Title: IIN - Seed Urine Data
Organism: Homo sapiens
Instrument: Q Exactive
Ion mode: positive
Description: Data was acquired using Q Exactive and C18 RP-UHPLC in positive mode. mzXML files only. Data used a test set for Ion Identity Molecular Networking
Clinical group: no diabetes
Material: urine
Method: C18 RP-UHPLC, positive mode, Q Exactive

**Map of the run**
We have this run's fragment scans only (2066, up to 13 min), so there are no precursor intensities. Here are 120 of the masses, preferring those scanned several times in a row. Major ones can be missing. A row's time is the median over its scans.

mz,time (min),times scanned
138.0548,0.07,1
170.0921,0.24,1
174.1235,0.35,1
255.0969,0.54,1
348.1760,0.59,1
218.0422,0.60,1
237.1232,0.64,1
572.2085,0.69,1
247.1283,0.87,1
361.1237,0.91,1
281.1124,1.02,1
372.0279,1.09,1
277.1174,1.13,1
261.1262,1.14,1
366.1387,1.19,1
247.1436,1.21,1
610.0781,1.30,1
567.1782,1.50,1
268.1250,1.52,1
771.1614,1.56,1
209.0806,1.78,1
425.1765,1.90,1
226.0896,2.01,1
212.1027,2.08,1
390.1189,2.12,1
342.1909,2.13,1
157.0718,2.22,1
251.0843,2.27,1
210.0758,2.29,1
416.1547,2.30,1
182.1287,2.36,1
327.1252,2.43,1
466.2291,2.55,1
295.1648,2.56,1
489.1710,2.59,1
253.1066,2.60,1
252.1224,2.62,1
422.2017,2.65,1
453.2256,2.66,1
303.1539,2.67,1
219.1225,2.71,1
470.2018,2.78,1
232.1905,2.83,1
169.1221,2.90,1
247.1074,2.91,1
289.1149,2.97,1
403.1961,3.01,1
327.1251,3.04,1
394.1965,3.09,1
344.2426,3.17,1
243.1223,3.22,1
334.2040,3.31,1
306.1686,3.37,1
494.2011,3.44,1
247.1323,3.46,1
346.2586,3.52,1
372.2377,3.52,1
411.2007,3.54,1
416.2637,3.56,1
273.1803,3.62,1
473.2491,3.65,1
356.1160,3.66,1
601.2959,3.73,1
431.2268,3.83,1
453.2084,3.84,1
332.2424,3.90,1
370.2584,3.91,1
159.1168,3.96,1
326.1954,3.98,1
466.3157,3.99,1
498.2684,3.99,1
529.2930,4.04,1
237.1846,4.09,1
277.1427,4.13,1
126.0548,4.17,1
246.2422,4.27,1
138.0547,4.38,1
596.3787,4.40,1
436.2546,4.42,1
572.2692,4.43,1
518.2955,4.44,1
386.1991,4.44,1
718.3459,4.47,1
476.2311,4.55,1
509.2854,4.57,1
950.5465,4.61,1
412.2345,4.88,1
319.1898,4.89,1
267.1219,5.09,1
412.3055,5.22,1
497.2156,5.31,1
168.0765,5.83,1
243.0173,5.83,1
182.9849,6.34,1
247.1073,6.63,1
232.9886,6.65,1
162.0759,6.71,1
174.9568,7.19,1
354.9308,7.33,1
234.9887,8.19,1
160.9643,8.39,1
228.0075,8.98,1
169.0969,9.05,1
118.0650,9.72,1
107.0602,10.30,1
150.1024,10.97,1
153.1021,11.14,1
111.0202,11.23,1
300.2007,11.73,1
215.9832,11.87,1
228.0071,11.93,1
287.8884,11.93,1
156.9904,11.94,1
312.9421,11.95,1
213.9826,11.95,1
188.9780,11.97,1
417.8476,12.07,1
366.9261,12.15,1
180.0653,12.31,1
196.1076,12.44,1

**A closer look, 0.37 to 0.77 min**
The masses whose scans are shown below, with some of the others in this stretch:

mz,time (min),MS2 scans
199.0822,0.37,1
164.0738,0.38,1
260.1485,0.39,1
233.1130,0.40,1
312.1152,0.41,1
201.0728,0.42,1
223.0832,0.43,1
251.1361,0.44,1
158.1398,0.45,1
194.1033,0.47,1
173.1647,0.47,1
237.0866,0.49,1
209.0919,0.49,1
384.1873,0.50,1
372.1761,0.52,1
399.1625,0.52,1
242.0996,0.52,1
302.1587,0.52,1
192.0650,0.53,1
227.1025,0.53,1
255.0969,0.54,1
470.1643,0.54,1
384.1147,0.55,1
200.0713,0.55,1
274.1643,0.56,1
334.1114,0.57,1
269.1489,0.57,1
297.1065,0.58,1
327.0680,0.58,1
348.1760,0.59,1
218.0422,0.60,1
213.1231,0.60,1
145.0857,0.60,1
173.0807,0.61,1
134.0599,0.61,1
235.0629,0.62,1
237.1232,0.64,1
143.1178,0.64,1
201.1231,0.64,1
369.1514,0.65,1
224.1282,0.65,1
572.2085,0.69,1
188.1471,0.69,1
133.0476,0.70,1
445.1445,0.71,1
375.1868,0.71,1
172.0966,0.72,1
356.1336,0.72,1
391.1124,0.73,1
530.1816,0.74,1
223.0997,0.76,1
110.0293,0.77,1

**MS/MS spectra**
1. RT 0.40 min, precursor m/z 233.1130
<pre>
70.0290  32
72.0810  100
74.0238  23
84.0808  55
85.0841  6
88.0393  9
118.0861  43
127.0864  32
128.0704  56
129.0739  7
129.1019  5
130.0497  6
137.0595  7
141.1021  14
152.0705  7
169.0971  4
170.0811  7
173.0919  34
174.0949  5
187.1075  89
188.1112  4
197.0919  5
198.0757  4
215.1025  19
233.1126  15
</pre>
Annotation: Ion C9H17N2O5+, likely [M+H]+ of C9H16N2O5; structure open. Likely class: Carboxylic acids and derivatives.
Fragment ions:
- 70.0290: C3H4NO+
- 72.0810: C4H10N+
- 74.0238: C2H4NO2+
- 84.0808: C5H10N+
- 88.0393: C3H6NO2+
- 118.0861: C5H12NO2+
- 127.0864: C6H11N2O+
- 128.0704: C6H10NO2+
- 129.1019: C6H13N2O+
- 130.0497: C5H8NO3+
- 137.0595: C8H9O2+
- 141.1021: C7H13N2O+ (loss of C2H4O4)
- 152.0705: C8H10NO2+
- 169.0971: C8H13N2O2+ (loss of CH2O2 + H2O)
- 170.0811: C8H12NO3+ (loss of CH5NO2)
- 173.0919: C7H13N2O3+ (loss of C2H4O2)
- 187.1075: C8H15N2O3+ (loss of CH2O2)
- 197.0919: C9H13N2O3+ (loss of 2 H2O)
- 198.0757: C9H12NO4+ (loss of H2O + NH3)
- 215.1025: C9H15N2O4+ (loss of H2O)
- 233.1126: precursor

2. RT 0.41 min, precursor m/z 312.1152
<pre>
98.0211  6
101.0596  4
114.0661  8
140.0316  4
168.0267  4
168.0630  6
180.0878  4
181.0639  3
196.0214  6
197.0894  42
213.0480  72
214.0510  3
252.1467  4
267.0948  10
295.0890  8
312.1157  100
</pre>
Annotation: Ion C11H19N3NaO6+, likely [M+Na]+ of C11H19N3O6; structure open.
Fragment ions:
- 98.0211: C2H5NNaO2+
- 101.0596: C5H9O2+
- 114.0661: C4H8N3O+
- 140.0316: C4H7NNaO3+
- 168.0267: C5H7NNaO4+
- 168.0630: C6H11NNaO3+
- 196.0214: C6H7NNaO5+
- 197.0894: C7H14N2NaO3+
- 213.0480: C6H10N2NaO5+ (loss of C5H9NO)
- 267.0948: C10H16N2NaO5+ (loss of CH3NO)
- 295.0890: C11H16N2NaO6+ (loss of NH3)
- 312.1157: precursor

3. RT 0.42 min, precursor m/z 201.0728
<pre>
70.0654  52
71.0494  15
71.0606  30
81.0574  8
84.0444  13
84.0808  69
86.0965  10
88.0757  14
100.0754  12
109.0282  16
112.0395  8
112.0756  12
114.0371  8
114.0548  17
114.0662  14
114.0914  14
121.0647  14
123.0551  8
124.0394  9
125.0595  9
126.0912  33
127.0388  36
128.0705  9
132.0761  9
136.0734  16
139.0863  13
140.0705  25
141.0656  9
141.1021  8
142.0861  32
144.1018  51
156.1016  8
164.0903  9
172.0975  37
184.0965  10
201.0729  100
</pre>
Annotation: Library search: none. No formula scored well. Low-mass fragments fit 141.0656 C6H9N2O2+, 128.0705 C6H10NO2+, 127.0388 C6H7O3+, 124.0394 C6H6NO2+, 123.0551 C6H7N2O+, 84.0444 C4H6NO+, 71.0494 C4H7O+.

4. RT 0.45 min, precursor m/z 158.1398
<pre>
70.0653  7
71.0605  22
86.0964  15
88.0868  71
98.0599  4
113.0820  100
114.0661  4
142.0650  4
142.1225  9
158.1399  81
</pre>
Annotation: The ion is C6H16N5+. Likely class: Organonitrogen compounds.
Fragment ions:
- 70.0653: C4H8N+ (loss of C2H8N4)
- 71.0605: C3H7N2+ (loss of C3H9N3)
- 88.0868: C3H10N3+ (loss of C3H6N2)
- 113.0820: C4H9N4+ (loss of C2H7N)
- 158.1399: precursor

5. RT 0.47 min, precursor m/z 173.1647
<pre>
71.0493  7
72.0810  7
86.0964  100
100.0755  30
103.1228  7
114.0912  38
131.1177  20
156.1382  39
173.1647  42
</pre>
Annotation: Ion C9H21N2O+, likely [M+H]+ of C9H20N2O; structure open. Likely class: Carboximidic acids and derivatives.
Fragment ions:
- 71.0493: C4H7O+
- 72.0810: C4H10N+
- 86.0964: C5H12N+ (loss of C4H9NO)
- 100.0755: C5H10NO+ (loss of C4H11N)
- 103.1228: C5H15N2+ (loss of C4H6O)
- 114.0912: C6H12NO+ (loss of C3H9N)
- 131.1177: C6H15N2O+ (loss of C3H6)
- 156.1382: C9H18NO+ (loss of NH3)
- 173.1647: precursor
Structure candidates for C9H20N2O [M+H]+, most likely first:
- 0.10 N-(5-aminopentyl)butanamide, CCCC(=O)NCCCCCN (in silico)
- 0.09 N-(5-aminopentyl)-2-methylpropanamide, CC(C)C(=O)NCCCCCN
- 0.81 not listed

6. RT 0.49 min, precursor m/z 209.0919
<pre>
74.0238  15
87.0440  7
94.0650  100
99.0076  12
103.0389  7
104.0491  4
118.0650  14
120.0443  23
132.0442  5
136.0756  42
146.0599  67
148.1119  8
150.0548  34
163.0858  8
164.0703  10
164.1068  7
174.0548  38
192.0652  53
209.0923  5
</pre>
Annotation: Kynurenine, C10H12N2O3, [M+H]+, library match (level 2). SMILES Nc1ccccc1C(=O)CC(N)C(=O)O. Belongs to Organooxygen compounds.
Fragment ions:
- 74.0238: C2H4NO2+
- 94.0650: C6H8N+
- 99.0076: C4H3O3+
- 104.0491: C7H6N+
- 118.0650: C8H8N+ (loss of C2H5NO3)
- 120.0443: C7H6NO+ (loss of C3H7NO2)
- 132.0442: C8H6NO+ (loss of C2H7NO2)
- 136.0756: C8H10NO+ (loss of C2H3NO2)
- 146.0599: C9H8NO+ (loss of CH5NO2)
- 150.0548: C8H8NO2+ (loss of C2H5NO)
- 163.0858: C9H11N2O+ (loss of CH2O2)
- 164.0703: C9H10NO2+ (loss of CH3NO)
- 174.0548: C10H8NO2+ (loss of H2O + NH3)
- 192.0652: C10H10NO3+ (loss of NH3)
- 209.0923: precursor

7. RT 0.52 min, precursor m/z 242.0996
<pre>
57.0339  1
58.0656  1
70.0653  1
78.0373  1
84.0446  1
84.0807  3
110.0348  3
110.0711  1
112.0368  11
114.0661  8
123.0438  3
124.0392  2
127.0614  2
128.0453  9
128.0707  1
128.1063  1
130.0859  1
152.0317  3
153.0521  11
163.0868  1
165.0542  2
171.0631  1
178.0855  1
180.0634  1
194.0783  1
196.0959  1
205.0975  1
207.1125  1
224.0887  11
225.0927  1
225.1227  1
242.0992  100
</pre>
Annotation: Ion C9H17NNaO5+, likely [M+Na]+ of C9H17NO5; structure open.
Fragment ions:
- 57.0339: C3H5O+
- 58.0656: C3H8N+
- 70.0653: C4H8N+
- 84.0446: C4H6NO+
- 84.0807: C5H10N+
- 112.0368: C3H7NNaO2+
- 123.0438: C7H7O2+
- 124.0392: C6H6NO2+
- 128.0707: C6H10NO2+
- 128.1063: C7H14NO+
- 130.0859: C6H12NO2+
- 152.0317: C5H7NNaO3+ (loss of C4H10O2)
- 153.0521: C6H10NaO3+ (loss of C3H7NO2)
- 165.0542: C9H9O3+
- 171.0631: C6H12NaO4+ (loss of C3H5NO)
- 180.0634: C7H11NNaO3+ (loss of C2H6O2)
- 194.0783: C8H13NNaO3+ (loss of CH4O2)
- 224.0887: C9H15NNaO4+ (loss of H2O)
- 242.0992: precursor
Structure candidates for C9H17NO5 [M+Na]+, most likely first:
- 0.23 pantothenic acid, CC(C)(CO)C(O)C(=O)NCCC(=O)O
- 0.77 not listed

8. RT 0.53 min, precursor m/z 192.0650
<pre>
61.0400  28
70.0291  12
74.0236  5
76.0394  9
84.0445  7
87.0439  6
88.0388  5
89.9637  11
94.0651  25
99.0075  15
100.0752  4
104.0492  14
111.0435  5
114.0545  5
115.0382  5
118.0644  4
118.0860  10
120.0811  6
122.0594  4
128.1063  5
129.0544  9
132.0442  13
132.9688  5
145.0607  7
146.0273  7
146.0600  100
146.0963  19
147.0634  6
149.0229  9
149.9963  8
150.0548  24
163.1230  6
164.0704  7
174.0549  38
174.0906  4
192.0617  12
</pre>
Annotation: Elutes with scan 6, and the two masses fit one molecule, C10H12N2O3, as [M+H]+ there and [M+H-NH3]+ here. The ion is then C10H10NO3+.
Fragment ions:
- 70.0291: C3H4NO+
- 74.0236: C2H4NO2+
- 76.0394: C2H6NO2+
- 84.0445: C4H6NO+
- 87.0439: C4H7O2+
- 88.0388: C3H6NO2+
- 94.0651: C6H8N+ (loss of C4H2O3)
- 99.0075: C4H3O3+ (loss of C6H7N)
- 104.0492: C7H6N+ (loss of C3H4O3)
- 111.0435: C6H7O2+ (loss of C4H3NO)
- 115.0382: C5H7O3+ (loss of C5H3N)
- 118.0644: C8H8N+ (loss of C2H2O3)
- 120.0811: C8H10N+ (loss of C2O3)
- 122.0594: C7H8NO+ (loss of C3H2O2)
- 132.0442: C8H6NO+ (loss of C2H4O2)
- 146.0600: C9H8NO+ (loss of CH2O2)
- 149.0229: C8H5O3+ (loss of C2H5N)
- 150.0548: C8H8NO2+ (loss of C2H2O)
- 164.0704: C9H10NO2+ (loss of CO)
- 174.0549: C10H8NO2+ (loss of H2O)

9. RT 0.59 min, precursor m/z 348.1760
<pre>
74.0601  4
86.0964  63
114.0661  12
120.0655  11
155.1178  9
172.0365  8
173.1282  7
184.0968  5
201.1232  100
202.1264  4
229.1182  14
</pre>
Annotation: Ion C14H26N3O7+, likely [M+H]+ of C14H25N3O7; structure open.
Fragment ions:
- 74.0601: C3H8NO+
- 86.0964: C5H12N+
- 114.0661: C4H8N3O+
- 120.0655: C4H10NO3+
- 155.1178: C8H15N2O+
- 173.1282: C8H17N2O2+
- 184.0968: C9H14NO3+
- 201.1232: C9H17N2O3+
- 229.1182: C10H17N2O4+
Structure candidates for C14H25N3O7 [M+H]+, most likely first:
- 0.20 Asp-Leu-Thr, CC(C)CC(NC(=O)C(N)CC(=O)O)C(=O)NC(C(=O)O)C(C)O
- 0.13 Asp-Ile-Thr, CCC(C)C(NC(=O)C(N)CC(=O)O)C(=O)NC(C(=O)O)C(C)O
- 0.67 not listed

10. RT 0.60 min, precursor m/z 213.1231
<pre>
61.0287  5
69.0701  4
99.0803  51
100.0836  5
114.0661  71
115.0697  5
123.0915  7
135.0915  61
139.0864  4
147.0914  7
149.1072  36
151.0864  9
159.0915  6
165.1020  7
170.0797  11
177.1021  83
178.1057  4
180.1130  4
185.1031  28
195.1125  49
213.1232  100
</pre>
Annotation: Ion C10H17N2O3+, likely [M+H]+ of C10H16N2O3; structure open. Likely class: Diazines.
Fragment ions:
- 61.0287: C2H5O2+
- 69.0701: C5H9+
- 99.0803: C6H11O+
- 123.0915: C7H11N2+ (loss of C3H6O3)
- 135.0915: C8H11N2+ (loss of C2H6O3)
- 139.0864: C7H11N2O+ (loss of C3H6O2)
- 147.0914: C9H11N2+
- 149.1072: C9H13N2+ (loss of CH2O2 + H2O)
- 151.0864: C8H11N2O+ (loss of C2H6O2)
- 159.0915: C10H11N2+ (loss of 3 H2O)
- 165.1020: C9H13N2O+ (loss of CH4O2)
- 177.1021: C10H13N2O+ (loss of 2 H2O)
- 195.1125: C10H15N2O2+ (loss of H2O)
- 213.1232: precursor

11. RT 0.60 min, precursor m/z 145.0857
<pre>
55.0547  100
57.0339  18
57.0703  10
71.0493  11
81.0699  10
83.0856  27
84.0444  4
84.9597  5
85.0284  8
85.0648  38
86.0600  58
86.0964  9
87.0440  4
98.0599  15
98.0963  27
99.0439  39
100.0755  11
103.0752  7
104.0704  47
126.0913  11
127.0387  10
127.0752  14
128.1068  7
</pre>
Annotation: The ion is C7H13O3+.
Fragment ions:
- 55.0547: C4H7+ (loss of C3H6O3)
- 57.0339: C3H5O+ (loss of C4H8O2)
- 57.0703: C4H9+ (loss of C3H4O3)
- 71.0493: C4H7O+ (loss of C3H6O2)
- 81.0699: C6H9+ (loss of CH2O2 + H2O)
- 83.0856: C6H11+ (loss of CH2O3)
- 85.0284: C4H5O2+ (loss of C3H8O)
- 85.0648: C5H9O+ (loss of C2H4O2)
- 87.0440: C4H7O2+ (loss of C3H6O)
- 99.0439: C5H7O2+ (loss of C2H6O)
- 103.0752: C5H11O2+ (loss of C2H2O)
- 127.0752: C7H11O2+ (loss of H2O)

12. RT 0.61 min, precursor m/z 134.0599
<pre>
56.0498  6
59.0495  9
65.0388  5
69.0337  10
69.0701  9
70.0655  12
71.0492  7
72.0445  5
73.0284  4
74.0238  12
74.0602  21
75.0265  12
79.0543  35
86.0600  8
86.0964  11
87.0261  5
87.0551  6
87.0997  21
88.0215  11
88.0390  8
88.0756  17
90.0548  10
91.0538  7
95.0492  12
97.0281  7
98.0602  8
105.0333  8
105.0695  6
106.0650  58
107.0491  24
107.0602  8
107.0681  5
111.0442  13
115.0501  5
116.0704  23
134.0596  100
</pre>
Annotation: The ion is C8H8NO+.

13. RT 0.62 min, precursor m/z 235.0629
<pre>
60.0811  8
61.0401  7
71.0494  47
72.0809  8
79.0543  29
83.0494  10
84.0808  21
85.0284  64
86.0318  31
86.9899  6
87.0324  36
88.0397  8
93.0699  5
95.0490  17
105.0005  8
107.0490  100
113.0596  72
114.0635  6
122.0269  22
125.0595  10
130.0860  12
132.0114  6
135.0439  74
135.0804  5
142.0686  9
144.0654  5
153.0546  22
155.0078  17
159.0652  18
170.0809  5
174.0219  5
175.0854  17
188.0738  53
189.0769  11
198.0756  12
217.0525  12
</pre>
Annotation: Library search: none. No formula scored well. Precursor loses H2O to 217.0525. Low-mass fragments fit 159.0652 C7H11O4+, 125.0595 C7H9O2+, 113.0596 C6H9O2+, 107.0490 C7H7O+, 95.0490 C6H7O+, 93.0699 C7H9+, 85.0284 C4H5O2+, 83.0494 C5H7O+, 79.0543 C6H7+, 71.0494 C4H7O+.

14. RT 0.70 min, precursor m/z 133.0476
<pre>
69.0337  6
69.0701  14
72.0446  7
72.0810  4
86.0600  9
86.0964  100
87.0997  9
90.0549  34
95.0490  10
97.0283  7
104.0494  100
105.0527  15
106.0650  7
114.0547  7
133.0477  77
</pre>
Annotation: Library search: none. No formula scored well.

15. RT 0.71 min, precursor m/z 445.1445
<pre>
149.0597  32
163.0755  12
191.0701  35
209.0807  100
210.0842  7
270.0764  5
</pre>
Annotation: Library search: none. Tentative formulas, best first: C18H25N2O11+ 0.81. The first would be C18H24N2O11 as [M+H]+. Under C18H25N2O11+: assigned product ions: 270.0764 C15H12NO4+, 209.0807 C11H13O4+, 191.0701 C11H11O3+, 163.0755 C10H11O2+, 149.0597 C9H9O2+.

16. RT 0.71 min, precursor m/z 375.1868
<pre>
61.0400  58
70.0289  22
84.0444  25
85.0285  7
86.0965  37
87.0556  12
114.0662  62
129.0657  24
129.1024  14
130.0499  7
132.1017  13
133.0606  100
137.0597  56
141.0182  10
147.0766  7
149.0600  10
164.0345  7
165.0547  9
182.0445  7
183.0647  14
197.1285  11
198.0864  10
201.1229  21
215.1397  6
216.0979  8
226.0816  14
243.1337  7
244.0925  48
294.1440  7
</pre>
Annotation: Ion C15H27N4O7+, likely [M+H]+ of C15H26N4O7; structure open.
Fragment ions:
- 70.0289: C3H4NO+
- 84.0444: C4H6NO+
- 85.0285: C4H5O2+
- 86.0965: C5H12N+
- 87.0556: C3H7N2O+
- 114.0662: C4H8N3O+
- 129.0657: C5H9N2O2+
- 129.1024: C6H13N2O+
- 130.0499: C5H8NO3+
- 132.1017: C6H14NO2+
- 133.0606: C4H9N2O3+
- 137.0597: C8H9O2+
- 141.0182: C6H5O4+
- 147.0766: C5H11N2O3+
- 149.0600: C9H9O2+
- 164.0345: C8H6NO3+
- 165.0547: C9H9O3+
- 182.0445: C8H8NO4+
- 183.0647: C9H11O4+
- 197.1285: C10H17N2O2+
- 198.0864: C8H12N3O3+
- 201.1229: C9H17N2O3+
- 215.1397: C10H19N2O3+
- 216.0979: C8H14N3O4+
- 226.0816: C9H12N3O4+
- 243.1337: C11H19N2O4+
- 244.0925: C9H14N3O5+
- 294.1440: C14H20N3O4+

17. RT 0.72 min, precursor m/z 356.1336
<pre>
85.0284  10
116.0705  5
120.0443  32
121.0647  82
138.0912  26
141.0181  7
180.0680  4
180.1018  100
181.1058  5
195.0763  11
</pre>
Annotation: Ion C16H22NO8+, likely [M+H]+ of C16H21NO8; structure open. Likely class: Organooxygen compounds.
Fragment ions:
- 85.0284: C4H5O2+
- 116.0705: C5H10NO2+
- 120.0443: C7H6NO+
- 121.0647: C8H9O+
- 138.0912: C8H12NO+
- 141.0181: C6H5O4+
- 180.1018: C10H14NO2+
Structure candidates for C16H21NO8 [M+H]+, most likely first:
- 0.21 CC(=O)NCCc1ccc(OC2OC(C(=O)O)C(O)C(O)C2O)cc1 (in silico)
- 0.79 not listed

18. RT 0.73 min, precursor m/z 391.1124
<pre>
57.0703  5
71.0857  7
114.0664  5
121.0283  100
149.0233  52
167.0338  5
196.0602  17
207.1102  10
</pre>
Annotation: The ion is C18H19N2O8+.
Fragment ions:
- 57.0703: C4H9+
- 71.0857: C5H11+
- 121.0283: C7H5O2+
- 149.0233: C8H5O3+
- 167.0338: C8H7O4+
- 196.0602: C9H10NO4+

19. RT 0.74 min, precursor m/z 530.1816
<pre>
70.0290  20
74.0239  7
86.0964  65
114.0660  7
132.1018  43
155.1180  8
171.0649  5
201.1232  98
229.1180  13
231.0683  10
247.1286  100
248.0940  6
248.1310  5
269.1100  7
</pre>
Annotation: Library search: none. Tentative formulas, best first: C18H32N3O15+ 0.12. Low-mass fragments fit 155.1180 C8H15N2O+, 132.1018 C6H14NO2+, 114.0660 C4H8N3O+, 86.0964 C5H12N+, 74.0239 C2H4NO2+, 70.0290 C3H4NO+.

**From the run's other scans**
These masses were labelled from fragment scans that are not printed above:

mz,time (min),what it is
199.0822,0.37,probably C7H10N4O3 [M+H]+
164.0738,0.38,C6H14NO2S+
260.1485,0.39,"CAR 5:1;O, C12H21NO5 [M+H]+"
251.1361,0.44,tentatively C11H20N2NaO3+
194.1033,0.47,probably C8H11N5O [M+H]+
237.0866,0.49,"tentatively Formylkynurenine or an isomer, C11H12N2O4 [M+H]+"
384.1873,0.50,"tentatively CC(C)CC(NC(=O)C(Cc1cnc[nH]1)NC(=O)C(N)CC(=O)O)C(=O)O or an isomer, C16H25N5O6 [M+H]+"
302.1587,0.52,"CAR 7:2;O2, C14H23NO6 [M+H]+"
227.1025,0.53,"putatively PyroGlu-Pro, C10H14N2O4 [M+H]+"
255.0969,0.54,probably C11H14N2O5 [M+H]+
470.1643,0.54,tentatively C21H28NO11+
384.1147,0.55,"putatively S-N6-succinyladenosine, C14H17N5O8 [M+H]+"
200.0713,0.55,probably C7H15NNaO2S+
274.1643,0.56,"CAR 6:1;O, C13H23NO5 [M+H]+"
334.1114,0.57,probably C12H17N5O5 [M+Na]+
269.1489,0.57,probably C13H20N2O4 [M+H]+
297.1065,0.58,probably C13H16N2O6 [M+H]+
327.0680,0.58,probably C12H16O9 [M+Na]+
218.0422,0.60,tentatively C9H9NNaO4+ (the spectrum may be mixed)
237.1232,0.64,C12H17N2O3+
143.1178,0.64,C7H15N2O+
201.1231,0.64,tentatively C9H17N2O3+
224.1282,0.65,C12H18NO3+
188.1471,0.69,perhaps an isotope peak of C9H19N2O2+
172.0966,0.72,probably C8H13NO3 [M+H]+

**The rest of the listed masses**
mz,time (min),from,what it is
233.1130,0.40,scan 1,probably C9H16N2O5 [M+H]+
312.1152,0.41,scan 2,probably C11H19N3O6 [M+Na]+
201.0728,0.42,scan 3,no label
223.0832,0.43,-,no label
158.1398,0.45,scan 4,C6H16N5+
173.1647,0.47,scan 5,probably C9H20N2O [M+H]+
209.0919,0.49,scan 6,"putatively Kynurenine, C10H12N2O3 [M+H]+"
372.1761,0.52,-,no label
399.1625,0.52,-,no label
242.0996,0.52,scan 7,probably C9H17NO5 [M+Na]+
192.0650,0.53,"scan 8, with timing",probably [M+H-NH3]+ of the molecule that gives 209.0919 (putatively Kynurenine)
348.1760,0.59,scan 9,probably C14H25N3O7 [M+H]+
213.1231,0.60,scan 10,probably C10H16N2O3 [M+H]+
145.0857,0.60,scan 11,C7H13O3+
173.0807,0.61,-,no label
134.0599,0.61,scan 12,probably C8H8NO+
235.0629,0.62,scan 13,no label
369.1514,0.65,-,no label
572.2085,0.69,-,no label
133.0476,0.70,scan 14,no label
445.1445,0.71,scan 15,no label
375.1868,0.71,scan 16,probably C15H26N4O7 [M+H]+
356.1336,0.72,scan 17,probably C16H21NO8 [M+H]+
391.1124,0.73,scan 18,C18H19N2O8+
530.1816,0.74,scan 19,no label
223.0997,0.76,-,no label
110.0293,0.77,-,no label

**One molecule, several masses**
- At 0.49 min, 2 masses probably come from one molecule, putatively Kynurenine (C10H12N2O3): 209.0919 [M+H]+ and 192.0650 [M+H-NH3]+.